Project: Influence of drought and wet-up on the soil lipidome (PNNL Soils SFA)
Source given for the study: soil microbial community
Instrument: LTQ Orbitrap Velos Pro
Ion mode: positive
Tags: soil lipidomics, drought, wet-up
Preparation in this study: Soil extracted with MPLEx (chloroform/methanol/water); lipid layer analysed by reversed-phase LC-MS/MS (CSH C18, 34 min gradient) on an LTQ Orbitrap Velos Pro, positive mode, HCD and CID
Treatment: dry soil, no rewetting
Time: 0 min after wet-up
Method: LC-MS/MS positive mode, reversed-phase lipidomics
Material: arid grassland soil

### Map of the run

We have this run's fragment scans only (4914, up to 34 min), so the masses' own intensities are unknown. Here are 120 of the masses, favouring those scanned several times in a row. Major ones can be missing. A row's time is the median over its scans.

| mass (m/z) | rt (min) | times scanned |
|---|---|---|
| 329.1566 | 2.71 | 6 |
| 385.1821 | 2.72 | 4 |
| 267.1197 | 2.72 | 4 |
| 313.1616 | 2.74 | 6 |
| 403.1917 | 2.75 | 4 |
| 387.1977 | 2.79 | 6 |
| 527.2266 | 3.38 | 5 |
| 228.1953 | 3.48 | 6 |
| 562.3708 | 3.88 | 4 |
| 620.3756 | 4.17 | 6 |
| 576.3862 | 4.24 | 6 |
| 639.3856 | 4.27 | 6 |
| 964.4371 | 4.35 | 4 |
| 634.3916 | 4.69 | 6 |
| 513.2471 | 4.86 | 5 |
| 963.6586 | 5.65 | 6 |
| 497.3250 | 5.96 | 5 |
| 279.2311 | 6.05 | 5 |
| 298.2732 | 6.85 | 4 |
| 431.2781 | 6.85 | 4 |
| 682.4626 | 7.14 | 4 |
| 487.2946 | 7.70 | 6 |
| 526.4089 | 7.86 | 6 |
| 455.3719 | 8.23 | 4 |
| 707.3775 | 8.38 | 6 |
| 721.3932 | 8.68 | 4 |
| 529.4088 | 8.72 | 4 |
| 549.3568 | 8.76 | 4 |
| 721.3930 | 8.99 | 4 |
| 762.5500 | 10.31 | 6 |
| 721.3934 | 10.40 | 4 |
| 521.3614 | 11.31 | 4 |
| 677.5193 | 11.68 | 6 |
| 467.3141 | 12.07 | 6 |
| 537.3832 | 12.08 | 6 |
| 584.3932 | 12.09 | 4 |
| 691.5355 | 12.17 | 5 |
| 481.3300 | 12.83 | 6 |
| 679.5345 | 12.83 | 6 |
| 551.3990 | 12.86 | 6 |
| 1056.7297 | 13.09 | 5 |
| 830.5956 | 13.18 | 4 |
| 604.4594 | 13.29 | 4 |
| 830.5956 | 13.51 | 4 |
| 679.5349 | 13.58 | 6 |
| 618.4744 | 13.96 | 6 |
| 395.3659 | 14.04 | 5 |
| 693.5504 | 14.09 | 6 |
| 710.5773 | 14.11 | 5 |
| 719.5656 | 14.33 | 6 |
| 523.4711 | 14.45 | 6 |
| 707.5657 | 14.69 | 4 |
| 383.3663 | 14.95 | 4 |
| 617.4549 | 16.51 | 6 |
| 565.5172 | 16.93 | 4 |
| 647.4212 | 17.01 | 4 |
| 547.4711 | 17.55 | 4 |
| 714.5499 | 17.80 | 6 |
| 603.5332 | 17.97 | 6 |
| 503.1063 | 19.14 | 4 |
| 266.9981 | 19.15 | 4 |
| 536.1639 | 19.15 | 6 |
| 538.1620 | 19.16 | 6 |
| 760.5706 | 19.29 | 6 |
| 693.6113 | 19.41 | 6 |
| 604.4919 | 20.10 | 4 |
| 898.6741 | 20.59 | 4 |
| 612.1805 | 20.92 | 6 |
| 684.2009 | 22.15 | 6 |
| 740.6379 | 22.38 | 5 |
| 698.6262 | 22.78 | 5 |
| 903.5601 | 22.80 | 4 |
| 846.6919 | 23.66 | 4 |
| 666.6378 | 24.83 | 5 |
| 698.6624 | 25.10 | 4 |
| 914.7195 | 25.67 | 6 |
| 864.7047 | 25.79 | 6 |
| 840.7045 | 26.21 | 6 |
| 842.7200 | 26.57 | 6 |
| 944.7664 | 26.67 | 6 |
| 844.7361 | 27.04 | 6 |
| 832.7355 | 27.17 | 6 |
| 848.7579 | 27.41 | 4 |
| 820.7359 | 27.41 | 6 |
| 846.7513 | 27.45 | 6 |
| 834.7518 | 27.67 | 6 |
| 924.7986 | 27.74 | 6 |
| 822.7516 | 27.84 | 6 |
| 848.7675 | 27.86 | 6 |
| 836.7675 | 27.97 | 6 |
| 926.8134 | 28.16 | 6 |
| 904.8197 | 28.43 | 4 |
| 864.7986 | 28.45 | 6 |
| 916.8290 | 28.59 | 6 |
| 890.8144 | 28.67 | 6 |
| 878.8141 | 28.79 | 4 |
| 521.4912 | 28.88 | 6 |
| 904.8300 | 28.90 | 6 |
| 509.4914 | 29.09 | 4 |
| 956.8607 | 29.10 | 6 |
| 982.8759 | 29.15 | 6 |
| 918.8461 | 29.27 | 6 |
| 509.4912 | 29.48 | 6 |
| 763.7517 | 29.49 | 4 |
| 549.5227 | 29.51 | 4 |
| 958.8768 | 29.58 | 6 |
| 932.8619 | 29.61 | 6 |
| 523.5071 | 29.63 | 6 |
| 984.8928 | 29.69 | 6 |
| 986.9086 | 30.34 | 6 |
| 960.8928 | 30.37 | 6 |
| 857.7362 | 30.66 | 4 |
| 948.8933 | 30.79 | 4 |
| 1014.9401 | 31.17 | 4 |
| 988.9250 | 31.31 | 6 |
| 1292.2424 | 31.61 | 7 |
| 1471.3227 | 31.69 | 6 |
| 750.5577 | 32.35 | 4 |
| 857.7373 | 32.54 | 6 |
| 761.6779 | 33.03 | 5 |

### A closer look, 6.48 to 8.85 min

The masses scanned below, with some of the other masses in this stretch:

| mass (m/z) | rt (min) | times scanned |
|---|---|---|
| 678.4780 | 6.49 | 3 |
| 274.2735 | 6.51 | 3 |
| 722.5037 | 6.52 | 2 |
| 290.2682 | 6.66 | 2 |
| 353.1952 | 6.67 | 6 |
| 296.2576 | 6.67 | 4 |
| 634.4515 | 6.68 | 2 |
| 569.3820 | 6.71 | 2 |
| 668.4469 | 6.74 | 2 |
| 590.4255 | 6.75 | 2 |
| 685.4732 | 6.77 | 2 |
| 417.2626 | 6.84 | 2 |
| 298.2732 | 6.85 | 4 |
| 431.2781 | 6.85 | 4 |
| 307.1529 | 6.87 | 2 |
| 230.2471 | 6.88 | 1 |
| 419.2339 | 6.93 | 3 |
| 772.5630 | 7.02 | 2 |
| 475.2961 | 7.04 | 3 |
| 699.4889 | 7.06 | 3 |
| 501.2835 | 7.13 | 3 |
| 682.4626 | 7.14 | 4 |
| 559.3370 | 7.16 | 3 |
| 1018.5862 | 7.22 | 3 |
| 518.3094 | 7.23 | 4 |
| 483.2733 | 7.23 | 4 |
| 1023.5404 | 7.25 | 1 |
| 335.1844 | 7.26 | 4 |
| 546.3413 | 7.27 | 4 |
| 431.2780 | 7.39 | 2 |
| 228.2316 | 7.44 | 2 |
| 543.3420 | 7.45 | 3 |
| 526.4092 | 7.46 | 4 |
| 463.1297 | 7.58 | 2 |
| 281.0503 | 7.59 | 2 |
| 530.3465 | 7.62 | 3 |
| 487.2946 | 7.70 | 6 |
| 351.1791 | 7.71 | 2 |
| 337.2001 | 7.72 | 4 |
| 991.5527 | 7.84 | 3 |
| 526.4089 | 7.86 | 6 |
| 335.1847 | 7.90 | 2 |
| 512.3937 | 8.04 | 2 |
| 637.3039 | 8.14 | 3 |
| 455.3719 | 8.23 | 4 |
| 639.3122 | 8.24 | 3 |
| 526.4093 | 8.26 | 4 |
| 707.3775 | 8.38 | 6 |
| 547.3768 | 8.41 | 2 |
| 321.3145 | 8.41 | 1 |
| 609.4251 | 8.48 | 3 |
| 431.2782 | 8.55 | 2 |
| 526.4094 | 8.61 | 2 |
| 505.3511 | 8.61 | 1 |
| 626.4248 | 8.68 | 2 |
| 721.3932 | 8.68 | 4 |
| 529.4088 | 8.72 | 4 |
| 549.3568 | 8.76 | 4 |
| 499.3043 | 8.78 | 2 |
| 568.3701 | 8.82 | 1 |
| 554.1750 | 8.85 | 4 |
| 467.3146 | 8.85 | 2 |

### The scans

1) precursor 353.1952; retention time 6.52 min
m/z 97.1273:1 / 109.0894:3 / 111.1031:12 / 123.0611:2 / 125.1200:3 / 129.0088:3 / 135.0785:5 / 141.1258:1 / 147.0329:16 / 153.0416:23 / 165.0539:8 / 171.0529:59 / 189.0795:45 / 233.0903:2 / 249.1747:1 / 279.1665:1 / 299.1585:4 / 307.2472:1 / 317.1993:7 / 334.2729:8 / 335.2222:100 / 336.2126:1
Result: The ion is C19H29O6+. This scan alone may not settle the call. Much of the strong signal is not assigned to this ion.

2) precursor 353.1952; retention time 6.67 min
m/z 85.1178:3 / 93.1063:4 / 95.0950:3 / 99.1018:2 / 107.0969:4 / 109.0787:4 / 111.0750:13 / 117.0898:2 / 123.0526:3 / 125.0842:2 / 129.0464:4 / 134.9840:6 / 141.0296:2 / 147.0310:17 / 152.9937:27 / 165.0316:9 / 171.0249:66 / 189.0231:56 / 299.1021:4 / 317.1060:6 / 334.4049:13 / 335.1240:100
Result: The ion is C19H29O6+. This scan alone may not settle the call. Much of the strong signal is not assigned to this ion.

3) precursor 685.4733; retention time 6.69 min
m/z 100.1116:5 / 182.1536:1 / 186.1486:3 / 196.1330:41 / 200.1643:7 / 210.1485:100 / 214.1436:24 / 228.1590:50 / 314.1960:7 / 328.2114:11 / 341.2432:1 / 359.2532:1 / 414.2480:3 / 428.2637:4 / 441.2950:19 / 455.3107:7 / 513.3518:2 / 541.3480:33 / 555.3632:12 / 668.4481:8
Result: Ion C35H65N4O9+, likely [M+NH4]+ of C35H61N3O9; structure open. Estimated probability 0.98.
Peak formulas, by exact mass:
100.1116 C6H14N+
196.1330 C11H18NO2+
200.1643 C11H22NO2+
210.1485 C12H20NO2+
214.1436 C11H20NO3+
228.1590 C12H22NO3+
314.1960 C16H28NO5+
328.2114 C17H30NO5+
428.2637 C22H38NO7+
441.2950 C23H41N2O6+
455.3107 C24H43N2O6+
541.3480 C28H49N2O8+
555.3632 C29H51N2O8+
668.4481 C35H62N3O9+ loss of NH3
Chance of each structure for C35H61N3O9 [M+NH4]+:
Enniatin A1, CCC(C)C1C(=O)OC(C(C)C)C(=O)N(C)C(C(C)CC)C(=O)OC(C(C)C)C(=O)N(C)C(C(C)C)C(=O)OC(C(C)C)C(=O)N1C 0.10
CCC(C)C1C(=O)OC(C(C)C)C(=O)N(C)C(CC(C)C)C(=O)OC(C(C)C)C(=O)N(C)C(C(C)C)C(=O)OC(C(C)C)C(=O)N1C 0.03
something else 0.87

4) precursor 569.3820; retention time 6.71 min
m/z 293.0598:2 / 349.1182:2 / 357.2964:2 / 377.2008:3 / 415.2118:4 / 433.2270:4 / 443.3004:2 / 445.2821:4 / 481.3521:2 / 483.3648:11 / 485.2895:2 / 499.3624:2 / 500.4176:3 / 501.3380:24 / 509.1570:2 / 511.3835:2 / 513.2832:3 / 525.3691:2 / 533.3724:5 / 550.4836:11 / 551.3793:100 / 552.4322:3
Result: The ion is C35H53O6+. This scan alone may not settle the call.

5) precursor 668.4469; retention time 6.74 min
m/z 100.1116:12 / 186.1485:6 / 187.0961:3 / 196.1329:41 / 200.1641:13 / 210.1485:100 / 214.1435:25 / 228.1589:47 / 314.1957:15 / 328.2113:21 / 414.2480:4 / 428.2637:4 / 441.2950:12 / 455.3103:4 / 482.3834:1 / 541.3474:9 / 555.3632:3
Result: Comes out with scan 3, and together they fit one molecule, C35H61N3O9, as [M+NH4]+ there and [M+H]+ here. [M+H]+ of C35H61N3O9; a weak lead is CCC(C)C1C(=O)OC(C(C)C)C(=O)N(C)C(CC(C)C)C(=O)OC(C(C)C)C(=O)N(C)C(C(C)C)C(=O)OC(C(C)C)C(=O)N1C or something close to it. Estimated probability 0.52. Class: Peptidomimetics.
Peak formulas, by exact mass:
100.1116 C6H14N+
186.1485 C10H20NO2+
196.1329 C11H18NO2+
200.1641 C11H22NO2+
210.1485 C12H20NO2+
214.1435 C11H20NO3+
228.1589 C12H22NO3+
314.1957 C16H28NO5+
328.2113 C17H30NO5+
428.2637 C22H38NO7+
441.2950 C23H41N2O6+
455.3103 C24H43N2O6+
541.3474 C28H49N2O8+

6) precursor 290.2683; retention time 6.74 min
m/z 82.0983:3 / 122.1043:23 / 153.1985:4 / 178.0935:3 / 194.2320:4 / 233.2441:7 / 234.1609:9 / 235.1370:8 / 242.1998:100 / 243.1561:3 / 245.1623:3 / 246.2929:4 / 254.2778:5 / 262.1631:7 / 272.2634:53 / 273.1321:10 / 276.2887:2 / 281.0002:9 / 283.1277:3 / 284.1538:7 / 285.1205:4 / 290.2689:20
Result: Best ion formula, uncertain: C16H36NO3+. This scan alone may not settle the call. Much of the strong signal is not assigned to this ion.

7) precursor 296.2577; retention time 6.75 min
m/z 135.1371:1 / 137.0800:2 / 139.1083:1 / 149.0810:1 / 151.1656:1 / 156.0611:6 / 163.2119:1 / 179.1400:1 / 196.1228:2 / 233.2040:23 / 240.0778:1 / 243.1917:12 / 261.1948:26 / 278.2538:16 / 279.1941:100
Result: The ion is C18H34NO2+. This scan alone may not settle the call. Much of the strong signal is not assigned to this ion.

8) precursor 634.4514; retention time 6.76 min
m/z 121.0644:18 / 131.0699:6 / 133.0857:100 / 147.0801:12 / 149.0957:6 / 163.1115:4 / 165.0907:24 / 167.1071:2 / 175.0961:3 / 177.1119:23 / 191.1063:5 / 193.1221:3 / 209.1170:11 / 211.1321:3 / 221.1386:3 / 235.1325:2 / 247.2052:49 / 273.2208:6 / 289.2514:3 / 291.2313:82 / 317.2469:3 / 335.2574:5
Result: [M+NH4]+ of C33H60O10; best candidate, uncertain: Nonoxynol-9, CCCCCCCCCc1ccc(OCCOCCOCCOCCOCCOCCOCCOCCOCCO)cc1. Estimated probability 0.52.
Peak formulas, by exact mass:
121.0644 C8H9O+
131.0699 C6H11O3+
133.0857 C6H13O3+
147.0801 C10H11O+
149.0957 C10H13O+
165.0907 C10H13O2+
177.1119 C8H17O4+
191.1063 C12H15O2+
209.1170 C12H17O3+
247.2052 C17H27O+
273.2208 C19H29O+
291.2313 C19H31O2+
335.2574 C21H35O3+
Chance of each structure for C33H60O10 [M+NH4]+:
Nonoxynol-9, CCCCCCCCCc1ccc(OCCOCCOCCOCCOCCOCCOCCOCCOCCO)cc1 0.52
CCC(C)CCC(CC)c1ccc(OCCOCCOCCOCCOCCOCCOCCOCCOCCO)cc1 0.07
CCC(C)CC(C)(CC)c1ccc(OCCOCCOCCOCCOCCOCCOCCOCCOCCO)cc1 0.06
CCCCCCC(C)(C)c1ccc(OCCOCCOCCOCCOCCOCCOCCOCCOCCO)cc1 0.05
something else 0.30

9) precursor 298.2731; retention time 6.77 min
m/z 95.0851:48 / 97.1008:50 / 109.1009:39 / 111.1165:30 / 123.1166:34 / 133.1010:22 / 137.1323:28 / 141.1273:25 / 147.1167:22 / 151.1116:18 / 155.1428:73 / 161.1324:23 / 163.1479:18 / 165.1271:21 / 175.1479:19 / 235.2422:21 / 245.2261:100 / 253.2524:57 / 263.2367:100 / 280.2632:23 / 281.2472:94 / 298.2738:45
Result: The ion is C18H36NO2+. Estimated probability 1.00.
Peak formulas, by exact mass:
95.0851 C7H11+
97.1008 C7H13+
109.1009 C8H13+
111.1165 C8H15+
123.1166 C9H15+
133.1010 C10H13+
137.1323 C10H17+
141.1273 C9H17O+
147.1167 C11H15+
151.1116 C10H15O+
155.1428 C10H19O+
161.1324 C12H17+
163.1479 C12H19+
235.2422 C17H31+ loss of CH5NO2
245.2261 C18H29+ loss of 2 H2O + NH3
253.2524 C17H33O+ loss of CH3NO
263.2367 C18H31O+ loss of H2O + NH3
280.2632 C18H34NO+ loss of H2O
281.2472 C18H33O2+ loss of NH3
298.2738 precursor

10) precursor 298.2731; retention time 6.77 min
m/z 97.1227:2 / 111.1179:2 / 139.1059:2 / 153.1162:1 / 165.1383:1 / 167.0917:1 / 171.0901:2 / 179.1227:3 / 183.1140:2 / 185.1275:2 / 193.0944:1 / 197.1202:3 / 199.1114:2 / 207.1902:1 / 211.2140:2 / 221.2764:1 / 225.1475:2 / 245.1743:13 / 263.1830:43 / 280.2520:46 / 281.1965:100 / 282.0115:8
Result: The ion is C18H36NO2+. This scan alone may not settle the call. Much of the strong signal is not assigned to this ion.

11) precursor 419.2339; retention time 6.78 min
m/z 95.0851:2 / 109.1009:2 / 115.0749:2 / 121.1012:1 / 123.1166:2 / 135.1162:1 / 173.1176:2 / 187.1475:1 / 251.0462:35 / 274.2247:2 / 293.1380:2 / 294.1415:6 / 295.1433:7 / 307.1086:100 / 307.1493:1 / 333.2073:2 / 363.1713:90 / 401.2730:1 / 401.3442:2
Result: Ion C24H36O4P+, likely [M+H]+ of C24H35O4P; structure open. Estimated probability 0.95.
Peak formulas, by exact mass:
251.0462 C12H12O4P+
307.1086 C16H20O4P+
363.1713 C20H28O4P+ loss of C4H8

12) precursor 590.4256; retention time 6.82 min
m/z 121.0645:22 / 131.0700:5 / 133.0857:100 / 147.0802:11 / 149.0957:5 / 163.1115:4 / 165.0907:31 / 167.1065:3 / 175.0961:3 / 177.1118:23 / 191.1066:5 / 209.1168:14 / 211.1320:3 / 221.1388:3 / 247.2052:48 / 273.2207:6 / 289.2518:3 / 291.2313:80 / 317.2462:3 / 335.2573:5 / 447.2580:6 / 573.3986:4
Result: [M+NH4]+ of C31H56O9; a weak lead is CCCCCCCCCc1ccc(OCCOCCOCCOCCOCCOCCOCCOCCO)cc1 or something close to it. Estimated probability 0.52.
Peak formulas, by exact mass:
121.0645 C8H9O+
131.0700 C6H11O3+
147.0802 C10H11O+
149.0957 C10H13O+
165.0907 C10H13O2+
191.1066 C12H15O2+
209.1168 C12H17O3+
247.2052 C17H27O+
273.2207 C19H29O+
291.2313 C19H31O2+
447.2580 C22H39O9+
Chance of each structure for C31H56O9 [M+NH4]+:
CCCCCCCCCc1ccc(OCCOCCOCCOCCOCCOCCOCCOCCO)cc1 0.32
CCCCCCC(C)(C)c1ccc(OCCOCCOCCOCCOCCOCCOCCOCCO)cc1 0.06
CCC(C)CCC(CC)c1ccc(OCCOCCOCCOCCOCCOCCOCCOCCO)cc1 0.04
CCCCC(CCCC)c1ccc(OCCOCCOCCOCCOCCOCCOCCOCCO)cc1 0.04
CCCCCC(C)(CC)c1ccc(OCCOCCOCCOCCOCCOCCOCCOCCO)cc1 0.03
something else 0.51

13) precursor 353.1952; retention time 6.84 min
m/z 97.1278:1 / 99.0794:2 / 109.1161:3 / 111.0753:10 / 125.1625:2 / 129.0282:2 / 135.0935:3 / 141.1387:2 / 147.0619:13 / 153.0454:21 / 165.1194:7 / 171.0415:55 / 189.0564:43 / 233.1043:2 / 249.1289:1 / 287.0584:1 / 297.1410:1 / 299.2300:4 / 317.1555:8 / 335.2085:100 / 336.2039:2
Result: The ion is C19H29O6+. This scan alone may not settle the call. Much of the strong signal is not assigned to this ion.

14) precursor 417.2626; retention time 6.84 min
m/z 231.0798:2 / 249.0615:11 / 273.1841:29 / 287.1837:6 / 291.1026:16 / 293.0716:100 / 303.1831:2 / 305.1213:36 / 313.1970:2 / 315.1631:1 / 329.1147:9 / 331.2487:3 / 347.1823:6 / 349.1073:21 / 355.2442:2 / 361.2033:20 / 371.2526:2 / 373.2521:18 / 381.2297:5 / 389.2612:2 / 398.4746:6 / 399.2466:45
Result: Best ion formula, uncertain: C25H37O5+. Much of the strong signal is not assigned to this ion.

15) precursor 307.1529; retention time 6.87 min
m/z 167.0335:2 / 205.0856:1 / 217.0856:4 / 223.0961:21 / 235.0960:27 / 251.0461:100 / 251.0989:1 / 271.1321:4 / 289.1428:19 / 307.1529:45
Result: Ion C17H23O5+, likely [M+H]+ of C17H22O5; structure open.

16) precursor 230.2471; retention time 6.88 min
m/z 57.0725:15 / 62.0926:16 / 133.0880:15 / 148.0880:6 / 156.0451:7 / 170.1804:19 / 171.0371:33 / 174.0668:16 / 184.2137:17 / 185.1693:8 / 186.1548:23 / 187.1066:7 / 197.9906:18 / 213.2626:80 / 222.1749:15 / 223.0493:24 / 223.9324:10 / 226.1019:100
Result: The ion is C14H32NO+. Much of the strong signal is not assigned to this ion.

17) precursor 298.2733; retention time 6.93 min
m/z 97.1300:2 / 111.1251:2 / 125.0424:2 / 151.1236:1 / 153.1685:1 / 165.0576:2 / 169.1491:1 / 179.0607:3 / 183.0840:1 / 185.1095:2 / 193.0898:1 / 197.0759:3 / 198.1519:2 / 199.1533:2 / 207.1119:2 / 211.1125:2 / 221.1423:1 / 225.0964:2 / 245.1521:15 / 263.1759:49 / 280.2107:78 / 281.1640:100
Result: The ion is C18H36NO2+. This scan alone may not settle the call. Much of the strong signal is not assigned to this ion.

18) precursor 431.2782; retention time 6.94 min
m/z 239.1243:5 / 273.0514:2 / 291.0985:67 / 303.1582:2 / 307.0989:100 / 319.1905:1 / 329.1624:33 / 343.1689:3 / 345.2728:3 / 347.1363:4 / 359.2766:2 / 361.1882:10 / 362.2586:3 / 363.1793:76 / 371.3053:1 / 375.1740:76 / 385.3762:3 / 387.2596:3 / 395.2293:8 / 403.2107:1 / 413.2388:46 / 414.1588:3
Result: The ion is C26H39O5+. This scan alone may not settle the call. Much of the strong signal is not assigned to this ion.

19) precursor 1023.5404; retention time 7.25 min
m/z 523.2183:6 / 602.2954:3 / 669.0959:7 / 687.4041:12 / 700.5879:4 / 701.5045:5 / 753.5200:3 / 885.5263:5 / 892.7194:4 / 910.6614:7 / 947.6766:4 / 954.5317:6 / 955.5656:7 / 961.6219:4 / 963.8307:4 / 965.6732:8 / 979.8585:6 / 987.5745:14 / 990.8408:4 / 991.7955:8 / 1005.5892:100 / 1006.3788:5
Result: Best ion formula, uncertain: C58H80NaO14+. This ion alone may not settle the call.

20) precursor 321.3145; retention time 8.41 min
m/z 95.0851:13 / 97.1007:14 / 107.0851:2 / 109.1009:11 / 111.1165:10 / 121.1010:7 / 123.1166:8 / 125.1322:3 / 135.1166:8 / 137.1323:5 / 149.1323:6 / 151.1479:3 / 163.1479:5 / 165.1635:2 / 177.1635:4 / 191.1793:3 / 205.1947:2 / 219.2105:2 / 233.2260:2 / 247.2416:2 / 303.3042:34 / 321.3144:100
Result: The ion is C22H41O+. Estimated probability 1.00. Class: Fatty Acyls.
Peak formulas, by exact mass:
95.0851 C7H11+
97.1007 C7H13+
107.0851 C8H11+
109.1009 C8H13+
111.1165 C8H15+
121.1010 C9H13+
123.1166 C9H15+
125.1322 C9H17+
135.1166 C10H15+
137.1323 C10H17+
149.1323 C11H17+
151.1479 C11H19+
163.1479 C12H19+
165.1635 C12H21+
177.1635 C13H21+
191.1793 C14H23+
205.1947 C15H25+
219.2105 C16H27+
233.2260 C17H29+ loss of C5H12O
247.2416 C18H31+ loss of C4H10O
303.3042 C22H39+ loss of H2O
321.3144 precursor

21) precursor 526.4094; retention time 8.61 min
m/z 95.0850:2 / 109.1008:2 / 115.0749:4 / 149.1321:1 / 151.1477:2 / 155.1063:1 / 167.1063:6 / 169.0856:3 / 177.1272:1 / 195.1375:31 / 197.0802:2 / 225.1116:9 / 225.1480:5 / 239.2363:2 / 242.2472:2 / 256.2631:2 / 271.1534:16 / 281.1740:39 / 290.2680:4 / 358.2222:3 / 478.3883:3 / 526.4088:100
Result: The ion is C30H56NO6+. Estimated probability 0.96.
Peak formulas, by exact mass:
95.0850 C7H11+
109.1008 C8H13+
115.0749 C6H11O2+
151.1477 C11H19+
167.1063 C10H15O2+
169.0856 C9H13O3+
195.1375 C12H19O2+
197.0802 C10H13O4+
225.1116 C12H17O4+
225.1480 C13H21O3+
239.2363 C16H31O+
242.2472 C15H32NO+
256.2631 C16H34NO+
271.1534 C14H23O5+
281.1740 C16H25O4+
290.2680 C16H36NO3+
358.2222 C18H32NO6+
478.3883 C29H52NO4+ loss of CH4O2
526.4088 precursor

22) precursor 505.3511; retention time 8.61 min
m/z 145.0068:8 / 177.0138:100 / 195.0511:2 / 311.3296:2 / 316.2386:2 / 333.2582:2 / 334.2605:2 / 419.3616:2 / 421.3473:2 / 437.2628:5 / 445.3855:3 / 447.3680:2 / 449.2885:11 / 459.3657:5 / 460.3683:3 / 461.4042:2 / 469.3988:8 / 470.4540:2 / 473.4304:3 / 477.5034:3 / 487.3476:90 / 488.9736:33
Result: Best ion formula, uncertain: C30H49O6+. Much of the strong signal is not assigned to this ion.

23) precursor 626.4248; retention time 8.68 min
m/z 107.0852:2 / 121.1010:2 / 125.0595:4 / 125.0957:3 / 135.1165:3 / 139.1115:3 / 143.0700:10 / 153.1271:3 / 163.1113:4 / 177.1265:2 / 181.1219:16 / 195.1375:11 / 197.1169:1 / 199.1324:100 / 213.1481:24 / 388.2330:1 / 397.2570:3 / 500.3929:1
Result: Ion C34H60NO9+, likely [M+NH4]+ of C34H56O9; structure open. Estimated probability 0.97.
Peak formulas, by exact mass:
143.0700 C7H11O3+
181.1219 C11H17O2+
195.1375 C12H19O2+
199.1324 C11H19O3+
213.1481 C12H21O3+
Chance of each structure for C34H56O9 [M+NH4]+:
CCC1CC2CCC(O2)C(C)C(=O)OC(C(C)C)CC2CCC(O2)C(C)C(=O)OC(CC)CC2CCC(O2)C(C)C(=O)O1 (in silico) 0.07
CCC1CC2CCC(O2)C(CC)C(=O)OC(CC)CC2CCC(O2)C(C)C(=O)OC(CC)CC2CCC(O2)C(C)C(=O)O1 (in silico) 0.03
something else 0.90

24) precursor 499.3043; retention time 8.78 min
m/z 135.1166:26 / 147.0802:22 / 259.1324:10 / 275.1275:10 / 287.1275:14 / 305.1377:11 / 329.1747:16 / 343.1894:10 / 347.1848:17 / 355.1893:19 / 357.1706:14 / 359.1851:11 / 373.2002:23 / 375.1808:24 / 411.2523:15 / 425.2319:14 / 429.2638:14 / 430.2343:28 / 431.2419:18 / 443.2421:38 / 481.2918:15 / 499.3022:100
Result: Best ion formula, uncertain: C30H43O6+. Estimated probability 0.74.
Peak formulas, by exact mass:
135.1166 C10H15+
147.0802 C10H11O+
259.1324 C16H19O3+
275.1275 C16H19O4+
287.1275 C17H19O4+
305.1377 C17H21O5+
329.1747 C20H25O4+
343.1894 C21H27O4+
347.1848 C20H27O5+
355.1893 C22H27O4+
359.1851 C21H27O5+
373.2002 C22H29O5+
375.1808 C21H27O6+
411.2523 C26H35O4+ loss of C4H8O2
425.2319 C26H33O5+ loss of C4H10O
429.2638 C26H37O5+ loss of C4H6O
430.2343 C25H34O6+•
431.2419 C25H35O6+ loss of C5H8
443.2421 C26H35O6+ loss of C4H8
481.2918 C30H41O5+ loss of H2O
499.3022 precursor

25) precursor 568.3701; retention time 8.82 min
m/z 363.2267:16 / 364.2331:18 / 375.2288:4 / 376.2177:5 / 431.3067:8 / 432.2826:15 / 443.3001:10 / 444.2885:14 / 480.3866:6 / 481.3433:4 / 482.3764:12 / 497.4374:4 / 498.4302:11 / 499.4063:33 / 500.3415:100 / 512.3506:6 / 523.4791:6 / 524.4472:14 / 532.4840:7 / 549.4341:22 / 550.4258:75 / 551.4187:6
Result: Best ion formula, uncertain: C35H51O6+. The selected precursor is its M+1 isotope peak.

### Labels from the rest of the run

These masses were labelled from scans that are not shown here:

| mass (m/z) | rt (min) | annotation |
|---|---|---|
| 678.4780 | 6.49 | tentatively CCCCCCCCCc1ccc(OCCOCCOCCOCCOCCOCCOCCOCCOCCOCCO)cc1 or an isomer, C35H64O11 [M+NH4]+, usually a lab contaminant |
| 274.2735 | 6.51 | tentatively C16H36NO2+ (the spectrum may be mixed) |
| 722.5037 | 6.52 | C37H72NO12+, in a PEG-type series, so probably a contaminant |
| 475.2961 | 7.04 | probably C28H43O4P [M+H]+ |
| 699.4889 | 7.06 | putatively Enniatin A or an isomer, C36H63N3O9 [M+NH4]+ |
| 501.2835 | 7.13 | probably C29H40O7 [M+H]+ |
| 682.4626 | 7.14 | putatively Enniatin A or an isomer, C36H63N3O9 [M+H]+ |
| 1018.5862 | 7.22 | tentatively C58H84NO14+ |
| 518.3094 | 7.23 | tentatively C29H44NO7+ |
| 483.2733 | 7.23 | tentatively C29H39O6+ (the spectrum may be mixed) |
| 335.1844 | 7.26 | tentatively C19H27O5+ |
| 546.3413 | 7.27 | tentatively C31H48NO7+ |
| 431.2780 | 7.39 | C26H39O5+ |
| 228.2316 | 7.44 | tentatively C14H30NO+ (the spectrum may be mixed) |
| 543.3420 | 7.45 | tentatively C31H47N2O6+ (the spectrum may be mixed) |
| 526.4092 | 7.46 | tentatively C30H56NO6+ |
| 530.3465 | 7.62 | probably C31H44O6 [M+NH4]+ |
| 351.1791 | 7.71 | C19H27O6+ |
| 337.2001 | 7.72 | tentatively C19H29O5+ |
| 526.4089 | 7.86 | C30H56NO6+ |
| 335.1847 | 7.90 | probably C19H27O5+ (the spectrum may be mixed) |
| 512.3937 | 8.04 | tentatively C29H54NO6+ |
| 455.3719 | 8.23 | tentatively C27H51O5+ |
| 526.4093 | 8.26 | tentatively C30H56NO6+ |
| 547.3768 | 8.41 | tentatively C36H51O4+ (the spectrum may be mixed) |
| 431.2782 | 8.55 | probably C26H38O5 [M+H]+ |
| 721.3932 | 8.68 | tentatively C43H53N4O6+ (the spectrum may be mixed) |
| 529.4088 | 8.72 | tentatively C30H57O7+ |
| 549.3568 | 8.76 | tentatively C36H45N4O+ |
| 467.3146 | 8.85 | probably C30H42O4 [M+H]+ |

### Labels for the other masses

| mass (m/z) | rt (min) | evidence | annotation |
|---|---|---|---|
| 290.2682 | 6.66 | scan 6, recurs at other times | tentatively C16H36NO3+ (the spectrum may be mixed) (perhaps background, or a peak's tail) |
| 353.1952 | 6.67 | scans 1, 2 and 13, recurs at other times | probably C19H29O6+ (the spectrum may be mixed) (perhaps background, or a peak's tail) |
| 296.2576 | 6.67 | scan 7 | probably C18H34NO2+ (the spectrum may be mixed) |
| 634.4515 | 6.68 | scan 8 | tentatively Nonoxynol-9, C33H60O10 [M+NH4]+, usually a lab contaminant |
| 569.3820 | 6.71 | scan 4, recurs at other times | probably C35H53O6+ (perhaps background, or a peak's tail) |
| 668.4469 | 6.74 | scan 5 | tentatively CCC(C)C1C(=O)OC(C(C)C)C(=O)N(C)C(CC(C)C)C(=O)OC(C(C)C)C(=O)N(C)C(C(C)C)C(=O)OC(C(C)C)C(=O)N1C or an isomer, C35H61N3O9 [M+H]+ |
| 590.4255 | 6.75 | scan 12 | tentatively CCCCCCCCCc1ccc(OCCOCCOCCOCCOCCOCCOCCOCCO)cc1 or an isomer, C31H56O9 [M+NH4]+, usually a lab contaminant |
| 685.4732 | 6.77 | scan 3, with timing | probably [M+NH4]+ of the molecule that gives 668.4469 (C35H61N3O9) |
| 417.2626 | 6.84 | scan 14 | tentatively C25H37O5+ (the spectrum may be mixed) |
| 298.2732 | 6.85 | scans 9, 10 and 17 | C18H36NO2+ |
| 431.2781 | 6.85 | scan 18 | probably C26H39O5+ (the spectrum may be mixed) |
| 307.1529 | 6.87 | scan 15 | probably C17H22O5 [M+H]+ |
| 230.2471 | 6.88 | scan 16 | probably C14H32NO+ (the spectrum may be mixed) |
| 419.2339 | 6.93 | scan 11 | probably C24H35O4P [M+H]+ |
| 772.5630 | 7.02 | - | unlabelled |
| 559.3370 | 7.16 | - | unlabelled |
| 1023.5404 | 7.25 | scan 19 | tentatively C58H80NaO14+ |
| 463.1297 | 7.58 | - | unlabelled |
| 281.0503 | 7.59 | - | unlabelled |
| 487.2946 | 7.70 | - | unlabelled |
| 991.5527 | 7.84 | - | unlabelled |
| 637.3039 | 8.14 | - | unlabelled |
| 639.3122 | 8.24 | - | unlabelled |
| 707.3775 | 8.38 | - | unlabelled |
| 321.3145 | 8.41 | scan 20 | C22H41O+ |
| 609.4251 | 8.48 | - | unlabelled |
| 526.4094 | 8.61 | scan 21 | C30H56NO6+ |
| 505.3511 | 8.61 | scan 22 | tentatively C30H49O6+ (the spectrum may be mixed) |
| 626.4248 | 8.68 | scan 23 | probably C34H56O9 [M+NH4]+ |
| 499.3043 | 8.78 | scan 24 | tentatively C30H43O6+ |
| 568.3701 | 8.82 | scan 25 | perhaps an isotope peak of C35H51O6+ |
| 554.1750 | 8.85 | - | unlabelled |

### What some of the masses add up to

- At 6.74 min, 2 masses probably come from one molecule, tentatively CCC(C)C1C(=O)OC(C(C)C)C(=O)N(C)C(CC(C)C)C(=O)OC(C(C)C)C(=O)N(C)C(C(C)C)C(=O)OC(C(C)C)C(=O)N1C or an isomer (C35H61N3O9): 668.4469 [M+H]+ and 685.4732 [M+NH4]+.